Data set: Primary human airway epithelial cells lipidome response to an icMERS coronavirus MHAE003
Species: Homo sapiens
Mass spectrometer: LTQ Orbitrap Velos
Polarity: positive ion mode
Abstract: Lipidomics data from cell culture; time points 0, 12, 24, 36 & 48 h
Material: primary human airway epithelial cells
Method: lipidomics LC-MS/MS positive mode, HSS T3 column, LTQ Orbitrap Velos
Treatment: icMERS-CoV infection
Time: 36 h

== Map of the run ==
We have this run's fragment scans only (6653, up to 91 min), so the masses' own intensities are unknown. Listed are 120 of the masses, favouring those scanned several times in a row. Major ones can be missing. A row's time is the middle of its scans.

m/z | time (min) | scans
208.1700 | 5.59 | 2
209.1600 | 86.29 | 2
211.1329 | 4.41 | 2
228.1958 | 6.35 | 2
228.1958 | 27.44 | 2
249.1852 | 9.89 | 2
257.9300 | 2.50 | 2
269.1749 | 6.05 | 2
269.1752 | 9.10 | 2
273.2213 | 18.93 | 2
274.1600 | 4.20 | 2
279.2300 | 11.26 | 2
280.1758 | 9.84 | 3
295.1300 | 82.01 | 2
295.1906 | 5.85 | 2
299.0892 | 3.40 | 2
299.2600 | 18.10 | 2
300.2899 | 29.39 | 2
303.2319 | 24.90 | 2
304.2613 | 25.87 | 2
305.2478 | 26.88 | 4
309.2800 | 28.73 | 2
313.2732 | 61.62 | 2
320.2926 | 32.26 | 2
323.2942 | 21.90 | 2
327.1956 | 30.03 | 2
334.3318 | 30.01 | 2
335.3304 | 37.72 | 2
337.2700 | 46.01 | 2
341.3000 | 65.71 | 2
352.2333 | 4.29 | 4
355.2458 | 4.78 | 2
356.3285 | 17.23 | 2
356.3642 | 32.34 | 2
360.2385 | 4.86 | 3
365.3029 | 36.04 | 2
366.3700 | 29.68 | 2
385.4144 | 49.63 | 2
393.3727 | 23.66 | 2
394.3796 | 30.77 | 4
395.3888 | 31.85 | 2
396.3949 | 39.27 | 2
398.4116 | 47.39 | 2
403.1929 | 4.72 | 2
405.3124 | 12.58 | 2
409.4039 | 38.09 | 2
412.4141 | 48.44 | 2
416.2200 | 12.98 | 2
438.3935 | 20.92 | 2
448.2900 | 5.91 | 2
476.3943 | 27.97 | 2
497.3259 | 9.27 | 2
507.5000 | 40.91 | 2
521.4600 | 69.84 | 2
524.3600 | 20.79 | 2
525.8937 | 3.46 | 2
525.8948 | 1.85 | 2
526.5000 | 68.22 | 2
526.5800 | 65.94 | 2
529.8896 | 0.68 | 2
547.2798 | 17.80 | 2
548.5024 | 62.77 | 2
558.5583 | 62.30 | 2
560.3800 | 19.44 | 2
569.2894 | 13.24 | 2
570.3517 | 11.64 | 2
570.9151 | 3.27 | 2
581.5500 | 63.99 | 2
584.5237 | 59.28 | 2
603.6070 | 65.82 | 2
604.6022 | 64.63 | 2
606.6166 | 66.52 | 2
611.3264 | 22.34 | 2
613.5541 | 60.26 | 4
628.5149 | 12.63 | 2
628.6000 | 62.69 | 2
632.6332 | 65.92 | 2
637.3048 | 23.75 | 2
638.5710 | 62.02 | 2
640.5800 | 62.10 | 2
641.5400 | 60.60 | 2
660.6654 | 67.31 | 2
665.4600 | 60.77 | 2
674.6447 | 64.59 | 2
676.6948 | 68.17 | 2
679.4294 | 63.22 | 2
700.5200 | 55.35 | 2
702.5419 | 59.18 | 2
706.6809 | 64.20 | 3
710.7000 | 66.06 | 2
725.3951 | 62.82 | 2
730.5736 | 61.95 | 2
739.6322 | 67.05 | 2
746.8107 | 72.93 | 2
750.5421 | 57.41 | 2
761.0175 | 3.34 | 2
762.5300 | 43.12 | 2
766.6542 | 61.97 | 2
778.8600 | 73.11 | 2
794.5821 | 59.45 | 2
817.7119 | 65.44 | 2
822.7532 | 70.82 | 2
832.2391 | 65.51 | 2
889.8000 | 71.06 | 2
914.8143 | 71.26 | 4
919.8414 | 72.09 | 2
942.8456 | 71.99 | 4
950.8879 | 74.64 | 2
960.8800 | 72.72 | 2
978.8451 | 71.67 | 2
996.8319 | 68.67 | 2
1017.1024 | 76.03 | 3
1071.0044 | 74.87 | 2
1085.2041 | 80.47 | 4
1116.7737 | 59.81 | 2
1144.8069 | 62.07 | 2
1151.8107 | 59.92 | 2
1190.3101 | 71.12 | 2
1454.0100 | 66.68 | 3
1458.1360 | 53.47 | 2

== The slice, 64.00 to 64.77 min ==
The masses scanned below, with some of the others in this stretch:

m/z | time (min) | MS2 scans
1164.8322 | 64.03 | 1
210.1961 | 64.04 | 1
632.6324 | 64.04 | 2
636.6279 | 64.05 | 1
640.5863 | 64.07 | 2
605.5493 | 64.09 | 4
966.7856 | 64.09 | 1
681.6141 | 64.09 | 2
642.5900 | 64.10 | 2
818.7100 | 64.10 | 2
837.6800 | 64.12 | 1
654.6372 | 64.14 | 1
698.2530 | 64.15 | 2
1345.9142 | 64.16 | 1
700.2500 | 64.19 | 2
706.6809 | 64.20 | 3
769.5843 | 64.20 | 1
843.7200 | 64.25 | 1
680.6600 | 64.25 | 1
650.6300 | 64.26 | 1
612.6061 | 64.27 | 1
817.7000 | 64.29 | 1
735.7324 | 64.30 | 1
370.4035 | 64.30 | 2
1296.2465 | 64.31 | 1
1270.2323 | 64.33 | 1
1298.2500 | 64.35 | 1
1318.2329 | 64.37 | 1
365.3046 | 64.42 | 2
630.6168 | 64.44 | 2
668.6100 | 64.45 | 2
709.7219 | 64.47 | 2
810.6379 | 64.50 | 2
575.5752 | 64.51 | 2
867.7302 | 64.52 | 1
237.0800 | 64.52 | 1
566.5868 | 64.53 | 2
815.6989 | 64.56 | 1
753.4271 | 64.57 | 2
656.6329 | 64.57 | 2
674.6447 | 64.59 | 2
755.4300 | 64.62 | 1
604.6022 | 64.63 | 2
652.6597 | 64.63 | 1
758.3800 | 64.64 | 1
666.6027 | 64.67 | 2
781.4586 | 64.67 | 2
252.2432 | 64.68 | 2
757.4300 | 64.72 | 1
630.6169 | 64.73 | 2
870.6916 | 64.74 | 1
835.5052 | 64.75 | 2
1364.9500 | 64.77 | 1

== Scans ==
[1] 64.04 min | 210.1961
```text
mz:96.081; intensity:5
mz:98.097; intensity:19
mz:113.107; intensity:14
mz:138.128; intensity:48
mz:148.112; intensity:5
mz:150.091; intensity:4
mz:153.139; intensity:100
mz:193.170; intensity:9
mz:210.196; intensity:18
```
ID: Ion C12H24N3+, likely [M+H]+ of C12H23N3; structure open.
Fragment ions: 210.196 C12H24N3+ precursor; 193.170 C12H21N2+ loss of NH3; 153.139 C9H17N2+ loss of C3H7N; 138.128 C9H16N+ loss of C3H8N2; 113.107 C6H13N2+ loss of C6H11N; 98.097 C6H12N+; 96.081 C6H10N+

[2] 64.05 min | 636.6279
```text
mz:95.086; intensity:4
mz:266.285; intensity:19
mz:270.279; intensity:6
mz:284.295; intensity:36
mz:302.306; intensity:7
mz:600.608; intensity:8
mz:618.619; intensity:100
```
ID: Tentatively the lipid Cer 41:1;O2 (C41H81NO3, [M+H]+).
Fragment ions: 618.619 C41H80NO2+ loss of H2O; 600.608 C41H78NO+ loss of 2 H2O; 302.306 C18H40NO2+; 284.295 C18H38NO+; 270.279 C17H36NO+; 266.285 C18H36N+; 95.086 C7H11+

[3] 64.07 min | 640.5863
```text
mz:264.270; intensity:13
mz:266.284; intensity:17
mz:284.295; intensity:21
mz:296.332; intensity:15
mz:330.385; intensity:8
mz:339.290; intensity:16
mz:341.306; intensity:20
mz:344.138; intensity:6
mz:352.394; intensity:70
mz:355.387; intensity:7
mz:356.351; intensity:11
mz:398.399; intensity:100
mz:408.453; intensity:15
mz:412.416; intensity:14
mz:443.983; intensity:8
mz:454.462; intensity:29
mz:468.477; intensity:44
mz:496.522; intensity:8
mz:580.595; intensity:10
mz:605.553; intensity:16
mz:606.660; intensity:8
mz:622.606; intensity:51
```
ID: The ion is C39H78NO5+. Class: Glycerolipids.
Fragment ions: 605.553 C39H73O4+ loss of H2O + NH3; 468.477 C30H62NO2+; 454.462 C29H60NO2+; 412.416 C26H54NO2+; 398.399 C25H52NO2+; 356.351 C22H46NO2+; 352.394 C24H50N+; 341.306 C21H41O3+; 339.290 C21H39O3+; 296.332 C20H42N+; 284.295 C18H38NO+; 266.284 C18H36N+; 264.270 C18H34N+

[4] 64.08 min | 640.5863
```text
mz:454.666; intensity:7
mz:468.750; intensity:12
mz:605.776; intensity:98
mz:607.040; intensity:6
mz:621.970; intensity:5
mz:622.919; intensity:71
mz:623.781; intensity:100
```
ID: Ion formula probably C39H78NO5+. Much of the strong signal is not assigned to this ion.

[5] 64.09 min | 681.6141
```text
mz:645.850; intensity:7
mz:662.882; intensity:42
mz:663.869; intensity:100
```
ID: Reads as inorganic or metal-containing ion.

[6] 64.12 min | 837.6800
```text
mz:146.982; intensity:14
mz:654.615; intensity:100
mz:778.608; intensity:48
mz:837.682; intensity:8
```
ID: Probably SM 42:1;O2, C47H95N2O6P, as [M+Na]+.
Fragment ions: 837.682 C47H95N2NaO6P+ precursor; 778.608 C44H86NNaO6P+ loss of C3H9N; 146.982 C2H5NaO4P+

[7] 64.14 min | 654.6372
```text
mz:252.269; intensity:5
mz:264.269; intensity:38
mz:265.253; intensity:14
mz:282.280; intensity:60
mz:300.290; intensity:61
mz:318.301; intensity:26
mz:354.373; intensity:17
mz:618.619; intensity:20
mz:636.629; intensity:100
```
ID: Probably Cer 41:0;O3, C41H83NO4, as [M+H]+.
Fragment ions: 636.629 C41H82NO3+ loss of H2O; 618.619 C41H80NO2+ loss of 2 H2O; 354.373 C23H48NO+; 318.301 C18H40NO3+; 300.290 C18H38NO2+; 282.280 C18H36NO+; 265.253 C18H33O+; 264.269 C18H34N+; 252.269 C17H34N+

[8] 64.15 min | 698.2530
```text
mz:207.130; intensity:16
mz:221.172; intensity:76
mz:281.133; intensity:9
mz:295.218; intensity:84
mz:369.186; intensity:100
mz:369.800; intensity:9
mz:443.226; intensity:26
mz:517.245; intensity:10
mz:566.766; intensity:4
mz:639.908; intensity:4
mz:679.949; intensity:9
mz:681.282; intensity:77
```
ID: Reads as siloxane background ion. A better scan would help confirm this.

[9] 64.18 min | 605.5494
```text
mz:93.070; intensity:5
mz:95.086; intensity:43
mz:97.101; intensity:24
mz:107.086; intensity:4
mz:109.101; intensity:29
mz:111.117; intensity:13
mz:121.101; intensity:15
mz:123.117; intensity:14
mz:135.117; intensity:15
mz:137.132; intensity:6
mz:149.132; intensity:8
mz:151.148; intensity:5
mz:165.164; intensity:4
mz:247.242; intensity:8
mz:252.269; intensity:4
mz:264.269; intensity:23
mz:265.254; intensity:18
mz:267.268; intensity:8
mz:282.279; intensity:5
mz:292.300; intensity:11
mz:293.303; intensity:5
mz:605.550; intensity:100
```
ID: Ion C39H73O4+, likely [M+H-H2O]+ of C39H74O5; structure open.
Fragment ions: 605.550 C39H73O4+ precursor; 267.268 C18H35O+; 265.254 C18H33O+; 247.242 C18H31+; 165.164 C12H21+; 151.148 C11H19+; 149.132 C11H17+; 137.132 C10H17+; 135.117 C10H15+; 123.117 C9H15+; 121.101 C9H13+; 111.117 C8H15+; 109.101 C8H13+; 107.086 C8H11+; 97.101 C7H13+; 95.086 C7H11+; 93.070 C7H9+

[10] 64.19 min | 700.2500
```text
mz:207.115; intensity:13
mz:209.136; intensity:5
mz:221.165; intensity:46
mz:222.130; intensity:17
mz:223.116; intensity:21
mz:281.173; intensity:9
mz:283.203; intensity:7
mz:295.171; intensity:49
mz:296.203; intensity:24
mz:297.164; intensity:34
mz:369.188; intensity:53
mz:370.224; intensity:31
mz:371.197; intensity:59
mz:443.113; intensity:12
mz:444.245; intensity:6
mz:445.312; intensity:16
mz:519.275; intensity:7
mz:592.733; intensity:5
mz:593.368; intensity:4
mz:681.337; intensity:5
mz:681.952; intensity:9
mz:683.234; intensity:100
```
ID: Reads as siloxane background ion. A better scan would help confirm this.

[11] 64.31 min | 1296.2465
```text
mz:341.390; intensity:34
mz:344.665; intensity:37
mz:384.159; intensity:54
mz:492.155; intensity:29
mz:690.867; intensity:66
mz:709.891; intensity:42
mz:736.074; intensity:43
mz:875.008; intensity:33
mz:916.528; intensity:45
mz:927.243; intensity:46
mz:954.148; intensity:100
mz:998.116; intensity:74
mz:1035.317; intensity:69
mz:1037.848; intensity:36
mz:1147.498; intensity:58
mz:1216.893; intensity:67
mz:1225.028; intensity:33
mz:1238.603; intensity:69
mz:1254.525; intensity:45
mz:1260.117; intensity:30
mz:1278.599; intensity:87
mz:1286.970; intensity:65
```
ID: Ion formula probably C84H163N2O6+. This ion alone may not settle the call. Much of the strong signal is not assigned to this ion.

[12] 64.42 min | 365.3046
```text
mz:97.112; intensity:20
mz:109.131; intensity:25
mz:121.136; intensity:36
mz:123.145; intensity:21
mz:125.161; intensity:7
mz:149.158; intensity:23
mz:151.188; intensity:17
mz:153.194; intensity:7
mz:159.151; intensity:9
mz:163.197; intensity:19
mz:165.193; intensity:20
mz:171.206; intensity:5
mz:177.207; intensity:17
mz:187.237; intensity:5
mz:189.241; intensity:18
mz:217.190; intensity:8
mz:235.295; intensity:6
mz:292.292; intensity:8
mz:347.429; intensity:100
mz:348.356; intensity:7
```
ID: The ion is C23H41O3+. A better scan would help confirm this. Much of the strong signal is not assigned to this ion.

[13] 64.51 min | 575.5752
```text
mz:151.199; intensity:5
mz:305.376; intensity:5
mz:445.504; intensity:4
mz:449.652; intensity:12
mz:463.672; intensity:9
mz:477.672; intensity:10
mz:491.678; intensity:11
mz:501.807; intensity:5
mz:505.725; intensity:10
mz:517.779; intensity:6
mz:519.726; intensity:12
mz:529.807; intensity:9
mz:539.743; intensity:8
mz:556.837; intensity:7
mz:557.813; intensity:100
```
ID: Ion formula probably C39H75O2+. This ion alone may not settle the call. Much of the strong signal is not assigned to this ion.

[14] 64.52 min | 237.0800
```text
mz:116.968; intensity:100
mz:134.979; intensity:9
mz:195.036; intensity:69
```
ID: Reads as inorganic or metal-containing ion.

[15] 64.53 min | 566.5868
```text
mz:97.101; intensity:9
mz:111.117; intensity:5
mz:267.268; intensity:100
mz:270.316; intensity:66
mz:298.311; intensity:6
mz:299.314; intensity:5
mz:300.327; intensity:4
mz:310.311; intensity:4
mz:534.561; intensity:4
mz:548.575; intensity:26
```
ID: Ion C37H76NO2+, likely [M+H]+ of C37H75NO2; structure open.
Fragment ions: 548.575 C37H74NO+ loss of H2O; 534.561 C36H72NO+ loss of CH4O; 310.311 C20H40NO+; 300.327 C19H42NO+; 298.311 C19H40NO+; 270.316 C18H40N+; 267.268 C18H35O+; 111.117 C8H15+; 97.101 C7H13+

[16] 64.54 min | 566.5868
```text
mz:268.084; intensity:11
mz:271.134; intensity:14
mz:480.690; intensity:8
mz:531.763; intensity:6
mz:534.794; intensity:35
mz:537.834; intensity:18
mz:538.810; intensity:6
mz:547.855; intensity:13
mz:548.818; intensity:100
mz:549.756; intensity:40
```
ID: Ion formula probably C37H76NO2+.

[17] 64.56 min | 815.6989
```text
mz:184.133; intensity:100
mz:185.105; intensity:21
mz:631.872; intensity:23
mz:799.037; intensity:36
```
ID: Ion formula probably C47H96N2O6P+.
Fragment ions: 185.105 C5H18N2O3P+; 184.133 C10H18NO2+

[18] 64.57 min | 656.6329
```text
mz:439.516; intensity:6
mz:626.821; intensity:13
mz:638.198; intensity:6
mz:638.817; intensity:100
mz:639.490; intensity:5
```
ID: Ion formula probably C44H82NO2+. A better scan would help confirm this. Much of the strong signal is not assigned to this ion.

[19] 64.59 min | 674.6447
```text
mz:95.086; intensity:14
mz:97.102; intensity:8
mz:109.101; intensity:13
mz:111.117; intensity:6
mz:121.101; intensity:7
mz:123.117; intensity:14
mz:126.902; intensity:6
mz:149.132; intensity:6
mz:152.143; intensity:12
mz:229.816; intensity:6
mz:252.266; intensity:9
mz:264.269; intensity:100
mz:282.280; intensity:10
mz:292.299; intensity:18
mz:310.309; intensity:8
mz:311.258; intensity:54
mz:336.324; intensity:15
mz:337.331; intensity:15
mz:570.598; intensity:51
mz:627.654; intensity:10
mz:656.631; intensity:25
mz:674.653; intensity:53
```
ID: Fragments are those of a ceramide. Mass fits Cer 18:1;O2/26:2, C44H83NO3, as [M+H]+.
Fragment ions: 674.653 C44H84NO3+ precursor; 656.631 C44H82NO2+ loss of H2O; 570.598 C40H76N+; 336.324 C22H42NO+; 311.258 C19H35O3+; 310.309 C20H40NO+; 292.299 C20H38N+; 282.280 C18H36NO+; 264.269 C18H34N+; 152.143 C10H18N+; 149.132 C11H17+; 123.117 C9H15+; 121.101 C9H13+; 111.117 C8H15+; 109.101 C8H13+; 97.102 C7H13+; 95.086 C7H11+

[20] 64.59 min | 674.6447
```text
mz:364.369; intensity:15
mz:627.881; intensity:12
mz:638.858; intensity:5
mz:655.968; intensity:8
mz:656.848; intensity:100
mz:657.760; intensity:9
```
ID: The ion is C44H84NO3+. A better scan would help confirm this.

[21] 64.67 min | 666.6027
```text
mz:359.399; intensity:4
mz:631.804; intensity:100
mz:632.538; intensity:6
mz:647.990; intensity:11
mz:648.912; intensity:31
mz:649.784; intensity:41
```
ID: The ion is C41H80NO5+. A better scan would help confirm this.

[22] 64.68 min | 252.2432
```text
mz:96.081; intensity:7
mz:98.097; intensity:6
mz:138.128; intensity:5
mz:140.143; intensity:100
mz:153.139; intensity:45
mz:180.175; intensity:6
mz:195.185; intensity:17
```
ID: Ion C15H30N3+, likely [M+H]+ of C15H29N3; structure open.
Fragment ions: 195.185 C12H23N2+ loss of C3H7N; 180.175 C12H22N+ loss of C3H8N2; 153.139 C9H17N2+ loss of C6H13N; 140.143 C9H18N+; 138.128 C9H16N+; 98.097 C6H12N+; 96.081 C6H10N+

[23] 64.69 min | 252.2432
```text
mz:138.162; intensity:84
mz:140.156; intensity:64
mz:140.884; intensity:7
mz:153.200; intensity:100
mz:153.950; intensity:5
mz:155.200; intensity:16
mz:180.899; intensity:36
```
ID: The ion is C15H30N3+. A better scan would help confirm this. Much of the strong signal is not assigned to this ion.

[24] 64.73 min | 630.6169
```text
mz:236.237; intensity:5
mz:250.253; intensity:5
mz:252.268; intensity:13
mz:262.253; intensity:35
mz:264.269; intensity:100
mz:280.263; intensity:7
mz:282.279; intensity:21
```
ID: Cer 42:2;O2, C42H81NO3, [M+H-H2O]+; ceramide by its class-specific fragments. Sum composition; the individual chains are not resolved.
Fragment ions: 282.279 C18H36NO+; 280.263 C18H34NO+; 264.269 C18H34N+; 262.253 C18H32N+; 252.268 C17H34N+; 250.253 C17H32N+; 236.237 C16H30N+

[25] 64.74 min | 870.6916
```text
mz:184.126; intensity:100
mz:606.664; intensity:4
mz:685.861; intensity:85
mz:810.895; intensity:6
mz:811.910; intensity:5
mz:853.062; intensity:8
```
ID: Ion C50H97NO8P+, likely [M+H]+ of C50H96NO8P; structure open. A better scan would help confirm this.

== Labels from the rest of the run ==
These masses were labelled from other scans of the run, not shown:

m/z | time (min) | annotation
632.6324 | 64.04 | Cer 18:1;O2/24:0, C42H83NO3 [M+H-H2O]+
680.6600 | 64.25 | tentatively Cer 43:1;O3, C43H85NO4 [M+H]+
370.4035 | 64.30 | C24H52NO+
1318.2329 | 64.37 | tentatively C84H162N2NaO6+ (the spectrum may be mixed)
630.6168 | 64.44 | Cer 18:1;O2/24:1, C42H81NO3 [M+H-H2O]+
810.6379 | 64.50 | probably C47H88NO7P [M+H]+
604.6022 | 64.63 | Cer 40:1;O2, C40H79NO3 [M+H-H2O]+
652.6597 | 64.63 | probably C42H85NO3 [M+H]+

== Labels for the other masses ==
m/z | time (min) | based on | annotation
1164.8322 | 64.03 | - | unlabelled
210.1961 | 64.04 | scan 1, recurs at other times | probably C12H23N3 [M+H]+ (perhaps background, or a peak's tail)
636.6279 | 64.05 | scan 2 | tentatively Cer 41:1;O2, C41H81NO3 [M+H]+
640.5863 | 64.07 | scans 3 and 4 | C39H78NO5+
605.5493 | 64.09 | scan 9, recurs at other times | probably C39H74O5 [M+H-H2O]+ (perhaps background, or a peak's tail)
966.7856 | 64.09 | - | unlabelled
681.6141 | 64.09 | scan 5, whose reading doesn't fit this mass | unlabelled
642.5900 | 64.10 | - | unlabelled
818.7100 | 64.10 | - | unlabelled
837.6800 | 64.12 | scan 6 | likely SM 42:1;O2, C47H95N2O6P [M+Na]+
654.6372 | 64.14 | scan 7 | likely Cer 41:0;O3, C41H83NO4 [M+H]+
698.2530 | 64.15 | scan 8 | probably a siloxane background ion
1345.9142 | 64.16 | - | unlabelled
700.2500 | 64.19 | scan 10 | probably a siloxane background ion
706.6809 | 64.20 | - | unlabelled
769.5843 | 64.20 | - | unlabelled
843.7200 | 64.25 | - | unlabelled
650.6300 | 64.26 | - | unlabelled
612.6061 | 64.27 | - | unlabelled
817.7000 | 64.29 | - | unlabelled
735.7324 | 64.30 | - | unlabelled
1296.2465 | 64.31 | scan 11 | tentatively C84H163N2O6+ (the spectrum may be mixed)
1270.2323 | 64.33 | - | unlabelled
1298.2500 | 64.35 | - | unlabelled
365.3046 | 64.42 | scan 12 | probably C23H41O3+ (the spectrum may be mixed)
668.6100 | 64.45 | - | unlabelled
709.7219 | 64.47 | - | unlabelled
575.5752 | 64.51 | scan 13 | tentatively C39H75O2+ (the spectrum may be mixed)
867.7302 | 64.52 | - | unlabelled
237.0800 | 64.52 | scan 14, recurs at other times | probably an inorganic or metal-containing ion (perhaps background, or a peak's tail)
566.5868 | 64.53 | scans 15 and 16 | probably C37H75NO2 [M+H]+
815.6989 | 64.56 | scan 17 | tentatively C47H96N2O6P+
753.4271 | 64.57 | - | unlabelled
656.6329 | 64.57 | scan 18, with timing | probably [M+H-H2O]+ of the molecule that gives 674.6447 (Cer 18:1;O2/26:2)
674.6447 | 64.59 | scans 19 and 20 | Cer 18:1;O2/26:2, C44H83NO3 [M+H]+
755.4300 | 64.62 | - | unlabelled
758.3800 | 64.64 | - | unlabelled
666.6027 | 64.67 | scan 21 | probably C41H80NO5+
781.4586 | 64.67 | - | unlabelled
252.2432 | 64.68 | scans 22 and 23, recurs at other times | probably C15H29N3 [M+H]+ (perhaps background, or a peak's tail)
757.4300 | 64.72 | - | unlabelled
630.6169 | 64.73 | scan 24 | Cer 42:2;O2, C42H81NO3 [M+H-H2O]+
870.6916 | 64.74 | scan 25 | probably C50H96NO8P [M+H]+
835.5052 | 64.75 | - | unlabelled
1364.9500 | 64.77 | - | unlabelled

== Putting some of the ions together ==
- At 64.59 min, 2 masses probably come from one molecule, Cer 18:1;O2/26:2 (C44H83NO3): 674.6447 [M+H]+ and 656.6329 [M+H-H2O]+.